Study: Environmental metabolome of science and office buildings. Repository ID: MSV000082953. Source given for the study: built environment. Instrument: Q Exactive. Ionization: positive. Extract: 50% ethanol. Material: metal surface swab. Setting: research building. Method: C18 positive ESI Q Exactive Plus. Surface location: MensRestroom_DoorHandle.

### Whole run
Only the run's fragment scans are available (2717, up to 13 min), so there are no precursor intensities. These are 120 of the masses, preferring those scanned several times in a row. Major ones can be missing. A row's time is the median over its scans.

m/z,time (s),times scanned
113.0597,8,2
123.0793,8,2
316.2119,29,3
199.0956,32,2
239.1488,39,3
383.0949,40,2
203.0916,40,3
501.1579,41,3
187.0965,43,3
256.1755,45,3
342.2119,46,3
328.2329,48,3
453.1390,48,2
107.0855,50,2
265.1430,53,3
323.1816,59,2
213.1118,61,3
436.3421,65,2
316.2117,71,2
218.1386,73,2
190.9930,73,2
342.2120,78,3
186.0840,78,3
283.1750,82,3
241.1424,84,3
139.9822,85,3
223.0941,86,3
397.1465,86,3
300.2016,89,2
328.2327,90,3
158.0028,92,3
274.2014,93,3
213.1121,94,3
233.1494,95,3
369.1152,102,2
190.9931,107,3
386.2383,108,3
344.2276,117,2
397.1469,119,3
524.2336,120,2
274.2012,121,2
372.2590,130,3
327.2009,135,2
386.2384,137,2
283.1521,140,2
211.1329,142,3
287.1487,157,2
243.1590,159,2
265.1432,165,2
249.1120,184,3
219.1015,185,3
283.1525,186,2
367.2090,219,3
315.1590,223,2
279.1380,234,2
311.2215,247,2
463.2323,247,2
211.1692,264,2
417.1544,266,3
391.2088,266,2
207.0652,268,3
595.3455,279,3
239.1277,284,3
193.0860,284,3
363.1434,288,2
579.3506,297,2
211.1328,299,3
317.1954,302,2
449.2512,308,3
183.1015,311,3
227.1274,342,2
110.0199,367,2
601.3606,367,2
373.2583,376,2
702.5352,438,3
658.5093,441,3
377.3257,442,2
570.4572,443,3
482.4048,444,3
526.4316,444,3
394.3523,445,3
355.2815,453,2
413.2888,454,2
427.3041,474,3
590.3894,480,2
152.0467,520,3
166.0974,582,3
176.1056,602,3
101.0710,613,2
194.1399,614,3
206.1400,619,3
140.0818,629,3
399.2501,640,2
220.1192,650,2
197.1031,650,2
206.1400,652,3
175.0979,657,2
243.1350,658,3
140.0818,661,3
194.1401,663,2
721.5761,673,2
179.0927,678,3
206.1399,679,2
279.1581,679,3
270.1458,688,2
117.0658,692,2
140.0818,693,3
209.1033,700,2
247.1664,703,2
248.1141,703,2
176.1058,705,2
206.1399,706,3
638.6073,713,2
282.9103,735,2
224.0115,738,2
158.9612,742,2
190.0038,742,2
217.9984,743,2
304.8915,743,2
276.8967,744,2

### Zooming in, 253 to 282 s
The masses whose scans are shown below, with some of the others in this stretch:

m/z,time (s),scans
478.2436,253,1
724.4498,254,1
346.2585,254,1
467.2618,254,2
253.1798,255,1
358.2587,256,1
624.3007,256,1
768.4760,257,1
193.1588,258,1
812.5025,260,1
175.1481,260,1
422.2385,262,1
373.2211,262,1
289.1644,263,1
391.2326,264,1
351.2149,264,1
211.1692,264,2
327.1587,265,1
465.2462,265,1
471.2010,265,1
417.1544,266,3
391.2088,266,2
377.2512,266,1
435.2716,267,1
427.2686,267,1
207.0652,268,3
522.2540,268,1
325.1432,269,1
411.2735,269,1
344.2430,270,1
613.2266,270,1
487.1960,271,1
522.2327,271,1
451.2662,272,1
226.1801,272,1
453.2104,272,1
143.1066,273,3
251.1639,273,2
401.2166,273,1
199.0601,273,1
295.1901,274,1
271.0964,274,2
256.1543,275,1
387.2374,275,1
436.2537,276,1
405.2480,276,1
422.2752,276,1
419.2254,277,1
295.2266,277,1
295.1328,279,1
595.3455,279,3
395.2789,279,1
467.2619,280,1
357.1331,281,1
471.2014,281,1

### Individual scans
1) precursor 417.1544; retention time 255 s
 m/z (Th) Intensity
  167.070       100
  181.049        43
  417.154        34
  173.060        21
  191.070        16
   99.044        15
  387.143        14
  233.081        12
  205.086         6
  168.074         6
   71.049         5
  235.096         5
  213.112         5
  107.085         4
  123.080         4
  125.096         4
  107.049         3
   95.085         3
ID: Composition C22H25O8+; not identified further. Confidence 0.97.
Annotated peaks: 71.049: C4H7O+ | 99.044: C5H7O2+ | 107.085: C8H11+ | 167.070: C9H11O3+ | 173.060: C11H9O2+ | 181.049: C9H9O4+ | 191.070: C11H11O3+ | 205.086: C12H13O3+ | 213.112: C11H17O4+ | 233.081: C13H13O4+ | 235.096: C13H15O4+ | 387.143: C21H23O7+ loss of CH2O | 417.154: C22H25O8+ (precursor)

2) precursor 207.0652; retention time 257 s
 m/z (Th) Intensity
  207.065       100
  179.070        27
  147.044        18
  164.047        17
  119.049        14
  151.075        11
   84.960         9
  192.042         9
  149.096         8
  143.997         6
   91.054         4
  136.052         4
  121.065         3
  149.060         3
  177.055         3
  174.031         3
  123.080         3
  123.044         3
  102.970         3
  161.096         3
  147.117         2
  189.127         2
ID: Composition C11H11O4+; not identified further. Confidence 1.00.
Annotated peaks: 91.054: C7H7+ | 119.049: C8H7O+ loss of C3H4O3 | 121.065: C8H9O+ loss of C3H2O3 | 123.044: C7H7O2+ loss of C4H4O2 | 123.080: C8H11O+ loss of C3O3 | 136.052: C8H8O2+• | 147.044: C9H7O2+ loss of C2H4O2 | 149.060: C9H9O2+ loss of C2H2O2 | 151.075: C9H11O2+ loss of C2O2 | 164.047: C9H8O3+• | 174.031: C10H6O3+• | 177.055: C10H9O3+ loss of CH2O | 179.070: C10H11O3+ loss of CO | 192.042: C10H8O4+• | 207.065: C11H11O4+ (precursor)

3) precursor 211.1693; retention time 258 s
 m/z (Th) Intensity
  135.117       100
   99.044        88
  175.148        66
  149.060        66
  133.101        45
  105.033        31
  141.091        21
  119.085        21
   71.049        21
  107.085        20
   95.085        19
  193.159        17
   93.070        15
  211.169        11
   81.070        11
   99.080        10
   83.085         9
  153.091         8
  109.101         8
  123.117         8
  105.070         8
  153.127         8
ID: Composition C13H23O2+; not identified further. Confidence 1.00.
Annotated peaks: 71.049: C4H7O+ | 81.070: C6H9+ | 83.085: C6H11+ | 93.070: C7H9+ | 95.085: C7H11+ | 99.044: C5H7O2+ | 99.080: C6H11O+ | 105.070: C8H9+ | 107.085: C8H11+ | 109.101: C8H13+ | 123.117: C9H15+ loss of C4H8O2 | 133.101: C10H13+ | 135.117: C10H15+ loss of C3H8O2 | 141.091: C8H13O2+ loss of C5H10 | 153.091: C9H13O2+ loss of C4H10 | 153.127: C10H17O+ loss of C3H6O | 175.148: C13H19+ loss of 2 H2O | 193.159: C13H21O+ loss of H2O | 211.169: C13H23O2+ (precursor)

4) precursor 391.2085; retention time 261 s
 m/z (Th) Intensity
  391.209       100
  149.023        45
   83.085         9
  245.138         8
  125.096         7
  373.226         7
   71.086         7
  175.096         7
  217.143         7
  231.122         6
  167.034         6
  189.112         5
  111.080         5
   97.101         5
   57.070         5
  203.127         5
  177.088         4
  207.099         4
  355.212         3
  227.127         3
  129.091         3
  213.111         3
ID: Ion C20H32NaO6+, likely [M+Na]+ of C20H32O6; structure open. Confidence 0.77.
Annotated peaks: 57.070: C4H9+ | 71.086: C5H11+ | 83.085: C6H11+ | 97.101: C7H13+ | 111.080: C7H11O+ | 125.096: C8H13O+ | 129.091: C7H13O2+ | 149.023: C8H5O3+ | 167.034: C8H7O4+ | 175.096: C8H15O4+ | 177.088: C9H14NaO2+ | 189.112: C9H17O4+ | 203.127: C10H19O4+ | 207.099: C10H16NaO3+ | 213.111: C11H17O4+ | 217.143: C11H21O4+ | 227.127: C12H19O4+ | 231.122: C11H19O5+ | 245.138: C12H21O5+ | 355.212: C19H31O6+ loss of CHNa | 391.209: C20H32NaO6+ (precursor)
Chance of each structure for C20H32O6 [M+Na]+: 1,12-dioxacyclodocosane-2,4,13,15-tetrone, O=C1CCCCCCCOC(=O)CC(=O)CCCCCCCOC(=O)C1: 0.05 | OC1C(C2COC(C3CCCCC3)O2)OC2OC(C3CCCCC3)OC21: 0.04 | O=C1CCCCC2(CCCC1)OOC1(CCCCC(=O)CCCC1)OO2: 0.03 | none of these: 0.88

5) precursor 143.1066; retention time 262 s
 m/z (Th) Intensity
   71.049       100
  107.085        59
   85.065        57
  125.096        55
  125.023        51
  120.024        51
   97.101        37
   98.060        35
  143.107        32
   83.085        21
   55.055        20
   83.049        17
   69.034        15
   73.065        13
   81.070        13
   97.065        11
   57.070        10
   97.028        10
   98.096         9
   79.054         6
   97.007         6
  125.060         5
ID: Composition C8H15O2+; not identified further. Confidence 1.00.
Annotated peaks: 55.055: C4H7+ loss of C4H8O2 | 57.070: C4H9+ loss of C4H6O2 | 69.034: C4H5O+ loss of C4H10O | 71.049: C4H7O+ loss of C4H8O | 73.065: C4H9O+ loss of C4H6O | 79.054: C6H7+ | 81.070: C6H9+ loss of C2H6O2 | 83.049: C5H7O+ loss of C3H8O | 83.085: C6H11+ loss of C2H4O2 | 85.065: C5H9O+ loss of C3H6O | 97.065: C6H9O+ loss of C2H6O | 97.101: C7H13+ loss of CH2O2 | 107.085: C8H11+ loss of 2 H2O | 125.096: C8H13O+ loss of H2O | 143.107: C8H15O2+ (precursor)

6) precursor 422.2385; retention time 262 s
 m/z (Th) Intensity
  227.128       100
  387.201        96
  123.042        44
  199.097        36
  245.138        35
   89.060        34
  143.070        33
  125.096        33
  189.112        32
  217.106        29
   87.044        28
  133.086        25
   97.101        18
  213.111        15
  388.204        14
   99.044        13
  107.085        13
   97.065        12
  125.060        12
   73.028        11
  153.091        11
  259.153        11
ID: Tentative composition C19H36NO9+.
Annotated peaks: 73.028: C3H5O2+ | 87.044: C4H7O2+ | 89.060: C4H9O2+ | 97.065: C6H9O+ | 97.101: C7H13+ | 99.044: C5H7O2+ | 107.085: C8H11+ | 125.060: C7H9O2+ | 125.096: C8H13O+ | 133.086: C6H13O3+ | 143.070: C7H11O3+ | 153.091: C9H13O2+ | 189.112: C9H17O4+ | 199.097: C10H15O4+ | 213.111: C11H17O4+ | 217.106: C10H17O5+ | 227.128: C12H19O4+ | 245.138: C12H21O5+ | 259.153: C13H23O5+ | 387.201: C19H31O8+ loss of H2O + NH3

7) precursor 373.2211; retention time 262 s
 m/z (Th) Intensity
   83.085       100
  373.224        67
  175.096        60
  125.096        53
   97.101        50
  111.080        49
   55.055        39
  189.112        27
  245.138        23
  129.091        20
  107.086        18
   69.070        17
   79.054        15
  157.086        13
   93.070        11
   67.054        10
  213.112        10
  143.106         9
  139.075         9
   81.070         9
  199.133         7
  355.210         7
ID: Tentative composition C19H33O7+. Confidence 0.88.
Annotated peaks: 55.055: C4H7+ | 67.054: C5H7+ | 69.070: C5H9+ | 79.054: C6H7+ | 81.070: C6H9+ | 83.085: C6H11+ | 93.070: C7H9+ | 97.101: C7H13+ | 107.086: C8H11+ | 111.080: C7H11O+ | 125.096: C8H13O+ | 129.091: C7H13O2+ | 139.075: C8H11O2+ | 143.106: C8H15O2+ | 157.086: C8H13O3+ | 175.096: C8H15O4+ | 189.112: C9H17O4+ | 199.133: C11H19O3+ | 213.112: C11H17O4+ | 245.138: C12H21O5+ | 373.224: C19H33O7+ (precursor)

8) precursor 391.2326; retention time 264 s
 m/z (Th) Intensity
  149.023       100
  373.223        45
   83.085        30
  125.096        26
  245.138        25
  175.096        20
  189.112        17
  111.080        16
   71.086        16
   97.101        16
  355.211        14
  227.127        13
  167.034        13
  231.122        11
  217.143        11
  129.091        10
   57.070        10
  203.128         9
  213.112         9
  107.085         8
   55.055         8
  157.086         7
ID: Tentative composition C19H35O8+.
Annotated peaks: 55.055: C4H7+ | 57.070: C4H9+ | 71.086: C5H11+ | 83.085: C6H11+ | 97.101: C7H13+ | 107.085: C8H11+ | 111.080: C7H11O+ | 125.096: C8H13O+ | 129.091: C7H13O2+ | 149.023: C8H5O3+ | 157.086: C8H13O3+ | 167.034: C8H7O4+ | 175.096: C8H15O4+ | 189.112: C9H17O4+ | 203.128: C10H19O4+ | 213.112: C11H17O4+ | 217.143: C11H21O4+ | 227.127: C12H19O4+ | 231.122: C11H19O5+ | 245.138: C12H21O5+ | 355.211: C19H31O6+ loss of 2 H2O | 373.223: C19H33O7+ loss of H2O

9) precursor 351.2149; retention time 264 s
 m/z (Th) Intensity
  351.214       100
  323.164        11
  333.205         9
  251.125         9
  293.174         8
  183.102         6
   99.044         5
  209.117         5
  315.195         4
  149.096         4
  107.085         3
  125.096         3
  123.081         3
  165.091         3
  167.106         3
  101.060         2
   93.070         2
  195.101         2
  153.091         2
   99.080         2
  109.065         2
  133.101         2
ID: Precursor loses H2O to 333.205, 2 H2O to 315.195. Small ions: 153.091 C9H13O2+, 149.096 C10H13O+, 133.101 C10H13+, 125.096 C8H13O+, 123.081 C8H11O+, 109.065 C7H9O+, 107.085 C8H11+, 101.060 C5H9O2+, 99.080 C6H11O+, 99.044 C5H7O2+, 93.070 C7H9+.

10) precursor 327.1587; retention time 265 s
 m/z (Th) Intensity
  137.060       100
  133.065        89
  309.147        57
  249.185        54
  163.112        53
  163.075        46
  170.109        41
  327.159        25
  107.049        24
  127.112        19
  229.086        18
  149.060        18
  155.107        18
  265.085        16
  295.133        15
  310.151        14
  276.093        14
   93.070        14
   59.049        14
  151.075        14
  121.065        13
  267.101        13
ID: Ion C20H23O4+, likely [M+H]+ of C20H22O4; structure open. Confidence 0.91.
Annotated peaks: 59.049: C3H7O+ | 93.070: C7H9+ | 107.049: C7H7O+ | 121.065: C8H9O+ | 127.112: C8H15O+ | 133.065: C9H9O+ | 137.060: C8H9O2+ | 149.060: C9H9O2+ | 151.075: C9H11O2+ | 155.107: C9H15O2+ | 163.075: C10H11O2+ | 163.112: C11H15O+ | 170.109: C13H14+• | 229.086: C14H13O3+ loss of C6H10O | 265.085: C17H13O3+ | 267.101: C17H15O3+ loss of C3H8O | 295.133: C19H19O3+ loss of CH4O | 327.159: C20H23O4+ (precursor)

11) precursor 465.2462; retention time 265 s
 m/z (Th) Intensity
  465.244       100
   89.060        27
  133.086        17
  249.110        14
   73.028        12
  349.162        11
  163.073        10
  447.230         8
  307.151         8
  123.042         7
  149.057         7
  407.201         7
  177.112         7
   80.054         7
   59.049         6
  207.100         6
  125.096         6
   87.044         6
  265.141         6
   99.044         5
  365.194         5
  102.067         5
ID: Tentative composition C23H38NaO8+. Confidence 0.82.
Annotated peaks: 59.049: C3H7O+ | 73.028: C3H5O2+ | 87.044: C4H7O2+ | 89.060: C4H9O2+ | 99.044: C5H7O2+ | 123.042: C5H8NaO2+ | 125.096: C8H13O+ | 133.086: C6H13O3+ | 149.057: C7H10NaO2+ | 163.073: C8H12NaO2+ | 177.112: C8H17O4+ | 207.100: C10H16NaO3+ | 249.110: C12H18NaO4+ | 265.141: C13H22NaO4+ | 307.151: C15H24NaO5+ | 349.162: C17H26NaO6+ | 365.194: C18H30NaO6+ | 465.244: C23H38NaO8+ (precursor)

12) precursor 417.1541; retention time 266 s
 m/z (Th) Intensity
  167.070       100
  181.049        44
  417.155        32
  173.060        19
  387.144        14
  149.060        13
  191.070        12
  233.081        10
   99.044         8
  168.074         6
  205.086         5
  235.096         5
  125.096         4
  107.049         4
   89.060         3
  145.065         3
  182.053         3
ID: Tentatively Ciwujiatone, COc1cc(C(=O)C2COC(c3cc(OC)c(O)c(OC)c3)C2CO)cc(OC)c1O (C22H26O9, [M+H-H2O]+). Confidence 0.57. Likely class: Furanoid lignans.
Annotated peaks: 99.044: C5H7O2+ | 149.060: C9H9O2+ | 167.070: C9H11O3+ | 173.060: C11H9O2+ | 181.049: C9H9O4+ | 191.070: C11H11O3+ | 205.086: C12H13O3+ | 233.081: C13H13O4+ | 235.096: C13H15O4+ | 387.144: C21H23O7+ loss of CH2O | 417.155: C22H25O8+ (precursor)
Chance of each structure for C22H26O9 [M+H-H2O]+: Ciwujiatone, COc1cc(C(=O)C2COC(c3cc(OC)c(O)c(OC)c3)C2CO)cc(OC)c1O: 0.57 | COc1cc(C2OCC3C2COC3(O)c2cc(OC)c(O)c(OC)c2)cc(OC)c1O (in silico): 0.03 | none of these: 0.40

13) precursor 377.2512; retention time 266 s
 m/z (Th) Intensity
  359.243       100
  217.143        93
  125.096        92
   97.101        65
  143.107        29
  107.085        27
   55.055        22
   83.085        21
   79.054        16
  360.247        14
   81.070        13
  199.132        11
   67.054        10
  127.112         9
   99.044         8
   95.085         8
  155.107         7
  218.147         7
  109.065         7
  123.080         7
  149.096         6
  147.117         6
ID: Small ions: 155.107 C9H15O2+, 149.096 C10H13O+, 147.117 C11H15+, 143.107 C8H15O2+, 127.112 C8H15O+, 125.096 C8H13O+, 123.080 C8H11O+, 109.065 C7H9O+, 107.085 C8H11+, 99.044 C5H7O2+, 97.101 C7H13+, 95.085 C7H11+, 83.085 C6H11+, 81.070 C6H9+, 79.054 C6H7+, 67.054 C5H7+, 55.055 C4H7+.

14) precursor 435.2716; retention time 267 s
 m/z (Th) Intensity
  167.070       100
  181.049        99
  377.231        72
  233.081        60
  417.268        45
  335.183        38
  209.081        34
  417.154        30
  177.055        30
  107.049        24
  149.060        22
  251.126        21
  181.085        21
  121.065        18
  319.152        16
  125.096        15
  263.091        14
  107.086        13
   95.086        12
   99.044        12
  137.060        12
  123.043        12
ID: Candidate ion formulas, none certain: C23H40NaO6+, score 0.10. Small ions: 167.070 C9H11O3+, 137.060 C8H9O2+, 125.096 C8H13O+, 121.065 C8H9O+, 107.086 C8H11+, 107.049 C7H7O+, 99.044 C5H7O2+, 95.086 C7H11+.

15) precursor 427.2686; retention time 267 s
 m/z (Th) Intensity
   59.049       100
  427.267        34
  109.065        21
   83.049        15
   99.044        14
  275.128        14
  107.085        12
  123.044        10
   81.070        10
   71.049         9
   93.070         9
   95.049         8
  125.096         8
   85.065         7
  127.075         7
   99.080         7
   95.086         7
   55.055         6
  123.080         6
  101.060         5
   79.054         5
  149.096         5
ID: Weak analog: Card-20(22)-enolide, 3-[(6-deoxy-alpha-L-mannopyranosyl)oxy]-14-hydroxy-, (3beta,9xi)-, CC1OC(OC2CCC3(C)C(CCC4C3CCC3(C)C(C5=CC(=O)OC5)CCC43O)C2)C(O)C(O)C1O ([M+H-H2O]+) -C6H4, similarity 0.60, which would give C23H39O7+. Candidate ion formulas, none certain: C23H39O7+, score 0.84. Assuming C23H39O7+: peaks explained: 149.096 C10H13O+, 127.075 C7H11O2+, 125.096 C8H13O+, 123.080 C8H11O+, 123.044 C7H7O2+, 109.065 C7H9O+, 107.085 C8H11+, 101.060 C5H9O2+, 99.080 C6H11O+, 99.044 C5H7O2+, 95.086 C7H11+, 95.049 C6H7O+, 93.070 C7H9+, 85.065 C5H9O+, 83.049 C5H7O+, 81.070 C6H9+, 79.054 C6H7+, 71.049 C4H7O+, 59.049 C3H7O+, 55.055 C4H7+.

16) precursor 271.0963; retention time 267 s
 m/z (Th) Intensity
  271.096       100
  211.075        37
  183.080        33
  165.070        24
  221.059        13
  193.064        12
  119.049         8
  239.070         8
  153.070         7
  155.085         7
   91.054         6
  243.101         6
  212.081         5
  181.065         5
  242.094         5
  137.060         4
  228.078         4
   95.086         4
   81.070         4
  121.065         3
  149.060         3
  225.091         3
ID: [M+H]+ of C16H14O4; a weak lead is COc1cc(C=Cc2ccc(O)c(C=O)c2)ccc1O or something close to it. Confidence 0.51. Likely class: Stilbenes.
Annotated peaks: 81.070: C6H9+ | 91.054: C7H7+ | 119.049: C8H7O+ | 121.065: C8H9O+ | 137.060: C8H9O2+ | 149.060: C9H9O2+ | 153.070: C12H9+ | 155.085: C12H11+ | 165.070: C13H9+ | 181.065: C13H9O+ loss of C3H6O3 | 183.080: C13H11O+ loss of C3H4O3 | 193.064: C14H9O+ loss of C2H6O3 | 211.075: C14H11O2+ loss of C2H4O2 | 221.059: C15H9O2+ | 225.091: C15H13O2+ loss of CH2O2 | 228.078: C14H12O3+• | 239.070: C15H11O3+ loss of CH4O | 242.094: C15H14O3+• | 243.101: C15H15O3+ loss of CO | 271.096: C16H15O4+ (precursor)
Chance of each structure for C16H14O4 [M+H]+: COc1cc(C=Cc2ccc(O)c(C=O)c2)ccc1O: 0.12 | COc1cc(C=Cc2ccc(O)cc2)cc(C=O)c1O (in silico): 0.05 | none of these: 0.83

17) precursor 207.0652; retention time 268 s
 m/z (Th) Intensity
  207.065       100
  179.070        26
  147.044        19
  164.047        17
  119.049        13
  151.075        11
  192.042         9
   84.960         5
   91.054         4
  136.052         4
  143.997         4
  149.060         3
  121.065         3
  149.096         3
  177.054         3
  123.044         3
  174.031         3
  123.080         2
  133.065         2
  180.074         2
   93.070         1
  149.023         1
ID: Ion C11H11O4+, likely [M+H]+ of C11H10O4; structure open. Confidence 0.97.
Annotated peaks: 91.054: C7H7+ | 93.070: C7H9+ | 119.049: C8H7O+ loss of C3H4O3 | 121.065: C8H9O+ loss of C3H2O3 | 123.044: C7H7O2+ loss of C4H4O2 | 123.080: C8H11O+ loss of C3O3 | 133.065: C9H9O+ loss of C2H2O3 | 136.052: C8H8O2+• | 147.044: C9H7O2+ loss of C2H4O2 | 149.023: C8H5O3+ loss of C3H6O | 149.060: C9H9O2+ loss of C2H2O2 | 151.075: C9H11O2+ loss of C2O2 | 164.047: C9H8O3+• | 177.054: C10H9O3+ loss of CH2O | 179.070: C10H11O3+ loss of CO | 192.042: C10H8O4+• | 207.065: C11H11O4+ (precursor)

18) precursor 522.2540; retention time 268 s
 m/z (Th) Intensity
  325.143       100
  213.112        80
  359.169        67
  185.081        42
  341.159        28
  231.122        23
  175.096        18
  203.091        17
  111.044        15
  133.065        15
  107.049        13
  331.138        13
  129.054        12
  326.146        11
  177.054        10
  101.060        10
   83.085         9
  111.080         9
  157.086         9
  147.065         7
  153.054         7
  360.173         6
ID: Tentative composition C23H40NO12+. Confidence 0.77.
Annotated peaks: 83.085: C6H11+ | 101.060: C5H9O2+ | 107.049: C7H7O+ | 111.044: C6H7O2+ | 111.080: C7H11O+ | 129.054: C6H9O3+ | 133.065: C9H9O+ | 147.065: C6H11O4+ | 153.054: C8H9O3+ | 157.086: C8H13O3+ | 175.096: C8H15O4+ | 177.054: C10H9O3+ | 185.081: C9H13O4+ | 203.091: C9H15O5+ | 213.112: C11H17O4+ | 231.122: C11H19O5+ | 331.138: C15H23O8+ | 341.159: C17H25O7+ | 359.169: C17H27O8+

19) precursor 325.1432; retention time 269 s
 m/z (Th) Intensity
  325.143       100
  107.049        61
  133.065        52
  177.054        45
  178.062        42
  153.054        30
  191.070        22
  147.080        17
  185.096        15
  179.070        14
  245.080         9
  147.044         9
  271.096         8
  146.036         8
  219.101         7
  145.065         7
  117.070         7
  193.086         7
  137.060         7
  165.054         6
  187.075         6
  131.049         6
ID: Composition C20H21O4+; not identified further. Confidence 0.99.
Annotated peaks: 107.049: C7H7O+ | 117.070: C9H9+ | 131.049: C9H7O+ | 133.065: C9H9O+ | 137.060: C8H9O2+ | 145.065: C10H9O+ | 146.036: C9H6O2+• | 147.044: C9H7O2+ | 147.080: C10H11O+ | 153.054: C8H9O3+ | 165.054: C9H9O3+ | 177.054: C10H9O3+ | 178.062: C10H10O3+• | 179.070: C10H11O3+ | 185.096: C13H13O+ | 187.075: C12H11O2+ | 191.070: C11H11O3+ | 193.086: C11H13O3+ | 219.101: C13H15O3+ | 245.080: C14H13O4+ loss of C6H8 | 271.096: C16H15O4+ loss of C4H6 | 325.143: C20H21O4+ (precursor)

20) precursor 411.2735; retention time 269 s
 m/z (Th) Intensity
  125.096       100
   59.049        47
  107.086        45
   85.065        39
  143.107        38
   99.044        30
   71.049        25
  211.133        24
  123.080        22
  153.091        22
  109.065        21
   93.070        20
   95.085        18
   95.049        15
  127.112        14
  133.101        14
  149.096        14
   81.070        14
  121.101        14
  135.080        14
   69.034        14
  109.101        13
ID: Ion C23H39O6+, likely [M+H]+ of C23H38O6; structure open. Confidence 0.90.
Annotated peaks: 59.049: C3H7O+ | 69.034: C4H5O+ | 71.049: C4H7O+ | 81.070: C6H9+ | 85.065: C5H9O+ | 93.070: C7H9+ | 95.049: C6H7O+ | 95.085: C7H11+ | 99.044: C5H7O2+ | 107.086: C8H11+ | 109.065: C7H9O+ | 109.101: C8H13+ | 121.101: C9H13+ | 123.080: C8H11O+ | 125.096: C8H13O+ | 127.112: C8H15O+ | 133.101: C10H13+ | 135.080: C9H11O+ | 143.107: C8H15O2+ | 149.096: C10H13O+ | 153.091: C9H13O2+ | 211.133: C12H19O3+

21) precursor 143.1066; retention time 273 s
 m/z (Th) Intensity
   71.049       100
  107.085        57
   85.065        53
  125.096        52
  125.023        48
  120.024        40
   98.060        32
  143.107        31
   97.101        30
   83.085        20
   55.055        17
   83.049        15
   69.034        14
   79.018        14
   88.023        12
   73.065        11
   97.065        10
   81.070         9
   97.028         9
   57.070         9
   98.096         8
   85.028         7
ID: Composition C8H15O2+; not identified further. Confidence 1.00.
Annotated peaks: 55.055: C4H7+ loss of C4H8O2 | 57.070: C4H9+ loss of C4H6O2 | 69.034: C4H5O+ loss of C4H10O | 71.049: C4H7O+ loss of C4H8O | 73.065: C4H9O+ loss of C4H6O | 81.070: C6H9+ loss of C2H6O2 | 83.049: C5H7O+ loss of C3H8O | 83.085: C6H11+ loss of C2H4O2 | 85.028: C4H5O2+ loss of C4H10 | 85.065: C5H9O+ loss of C3H6O | 97.065: C6H9O+ loss of C2H6O | 97.101: C7H13+ loss of CH2O2 | 107.085: C8H11+ loss of 2 H2O | 125.096: C8H13O+ loss of H2O | 143.107: C8H15O2+ (precursor)

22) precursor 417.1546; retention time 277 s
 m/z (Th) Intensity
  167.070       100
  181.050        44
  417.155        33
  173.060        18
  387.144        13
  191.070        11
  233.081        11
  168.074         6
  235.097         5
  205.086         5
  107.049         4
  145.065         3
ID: Composition C22H25O8+; not identified further. Confidence 1.00. Likely class: Furanoid lignans.
Annotated peaks: 107.049: C7H7O+ | 167.070: C9H11O3+ | 173.060: C11H9O2+ | 181.050: C9H9O4+ | 191.070: C11H11O3+ | 205.086: C12H13O3+ | 233.081: C13H13O4+ | 235.097: C13H15O4+ | 387.144: C21H23O7+ loss of CH2O | 417.155: C22H25O8+ (precursor)

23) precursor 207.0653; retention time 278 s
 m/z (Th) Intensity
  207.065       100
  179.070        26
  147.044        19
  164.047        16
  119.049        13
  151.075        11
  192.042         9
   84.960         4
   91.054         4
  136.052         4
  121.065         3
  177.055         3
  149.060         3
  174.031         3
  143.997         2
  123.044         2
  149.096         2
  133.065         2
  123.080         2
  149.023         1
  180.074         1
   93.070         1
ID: Ion C11H11O4+, likely [M+H]+ of C11H10O4; structure open. Confidence 0.97.
Annotated peaks: 91.054: C7H7+ | 93.070: C7H9+ | 119.049: C8H7O+ loss of C3H4O3 | 121.065: C8H9O+ loss of C3H2O3 | 123.044: C7H7O2+ loss of C4H4O2 | 123.080: C8H11O+ loss of C3O3 | 133.065: C9H9O+ loss of C2H2O3 | 136.052: C8H8O2+• | 147.044: C9H7O2+ loss of C2H4O2 | 149.023: C8H5O3+ loss of C3H6O | 149.060: C9H9O2+ loss of C2H2O2 | 151.075: C9H11O2+ loss of C2O2 | 164.047: C9H8O3+• | 177.055: C10H9O3+ loss of CH2O | 179.070: C10H11O3+ loss of CO | 192.042: C10H8O4+• | 207.065: C11H11O4+ (precursor)

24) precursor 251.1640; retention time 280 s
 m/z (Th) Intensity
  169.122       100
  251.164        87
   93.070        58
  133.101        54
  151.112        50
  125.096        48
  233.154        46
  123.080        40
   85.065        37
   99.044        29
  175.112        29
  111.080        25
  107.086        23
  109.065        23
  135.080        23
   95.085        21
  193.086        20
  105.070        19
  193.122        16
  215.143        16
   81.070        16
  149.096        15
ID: Composition C15H23O3+; not identified further. Confidence 1.00.
Annotated peaks: 81.070: C6H9+ | 85.065: C5H9O+ | 93.070: C7H9+ | 95.085: C7H11+ | 99.044: C5H7O2+ | 105.070: C8H9+ | 107.086: C8H11+ | 109.065: C7H9O+ | 111.080: C7H11O+ | 123.080: C8H11O+ | 125.096: C8H13O+ | 133.101: C10H13+ | 135.080: C9H11O+ | 149.096: C10H13O+ | 151.112: C10H15O+ | 169.122: C10H17O2+ loss of C5H6O | 175.112: C12H15O+ loss of C3H8O2 | 193.086: C11H13O3+ loss of C4H10 | 193.122: C12H17O2+ loss of C3H6O | 215.143: C15H19O+ loss of 2 H2O | 233.154: C15H21O2+ loss of H2O | 251.164: C15H23O3+ (precursor)

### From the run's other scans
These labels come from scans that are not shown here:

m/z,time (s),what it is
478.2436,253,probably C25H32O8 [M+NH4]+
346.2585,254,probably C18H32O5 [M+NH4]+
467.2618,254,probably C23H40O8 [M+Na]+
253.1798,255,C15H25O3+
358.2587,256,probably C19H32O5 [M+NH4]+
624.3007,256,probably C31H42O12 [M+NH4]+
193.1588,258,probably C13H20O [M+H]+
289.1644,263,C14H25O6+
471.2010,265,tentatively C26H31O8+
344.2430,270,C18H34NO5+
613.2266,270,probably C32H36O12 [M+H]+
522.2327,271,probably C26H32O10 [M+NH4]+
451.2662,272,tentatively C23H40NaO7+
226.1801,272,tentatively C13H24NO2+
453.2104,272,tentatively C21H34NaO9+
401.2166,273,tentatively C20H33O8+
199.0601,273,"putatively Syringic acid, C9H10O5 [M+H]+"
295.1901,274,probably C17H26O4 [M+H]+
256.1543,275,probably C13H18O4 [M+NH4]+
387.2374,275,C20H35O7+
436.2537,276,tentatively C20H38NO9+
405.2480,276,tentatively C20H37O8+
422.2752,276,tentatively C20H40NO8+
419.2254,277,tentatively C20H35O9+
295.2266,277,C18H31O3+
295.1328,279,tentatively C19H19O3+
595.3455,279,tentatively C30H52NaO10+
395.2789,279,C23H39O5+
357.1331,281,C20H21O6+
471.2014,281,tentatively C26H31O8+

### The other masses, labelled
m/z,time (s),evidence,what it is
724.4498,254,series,"likely a PEG-type polymer or detergent, in a series with steps of C2H4O"
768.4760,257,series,"likely a PEG-type polymer or detergent, in a series with steps of C2H4O"
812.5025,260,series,"likely a PEG-type polymer or detergent, in a series with steps of C2H4O"
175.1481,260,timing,probably [M+H-H2O]+ of the molecule that gives 193.1588 (C13H20O)
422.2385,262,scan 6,tentatively C19H36NO9+
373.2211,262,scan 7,tentatively C19H33O7+
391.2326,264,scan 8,tentatively C19H35O8+
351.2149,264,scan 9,unlabelled
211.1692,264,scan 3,C13H23O2+
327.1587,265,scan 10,probably C20H22O4 [M+H]+
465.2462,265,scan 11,tentatively C23H38NaO8+
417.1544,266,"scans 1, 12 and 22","tentatively Ciwujiatone, C22H26O9 [M+H-H2O]+"
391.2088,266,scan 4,probably C20H32O6 [M+Na]+
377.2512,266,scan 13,unlabelled
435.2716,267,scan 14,unlabelled
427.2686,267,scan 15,unlabelled
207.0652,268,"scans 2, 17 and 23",probably C11H10O4 [M+H]+
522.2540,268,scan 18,tentatively C23H40NO12+
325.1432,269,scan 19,C20H21O4+
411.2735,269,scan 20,probably C23H38O6 [M+H]+
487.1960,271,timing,probably [M+H-H2O]+ of the molecule that gives 522.2327 (C26H32O10)
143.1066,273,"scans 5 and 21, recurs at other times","C8H15O2+ (perhaps background, or a peak's tail)"
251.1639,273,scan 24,C15H23O3+
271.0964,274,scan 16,"tentatively COc1cc(C=Cc2ccc(O)c(C=O)c2)ccc1O or an isomer, C16H14O4 [M+H]+"
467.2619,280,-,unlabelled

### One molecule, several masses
- At 258 s, 2 masses probably come from one molecule, C13H20O: 193.1588 [M+H]+ and 175.1481 [M+H-H2O]+.
- At 271 s, 2 masses probably come from one molecule, C26H32O10: 522.2327 [M+NH4]+ and 487.1960 [M+H-H2O]+.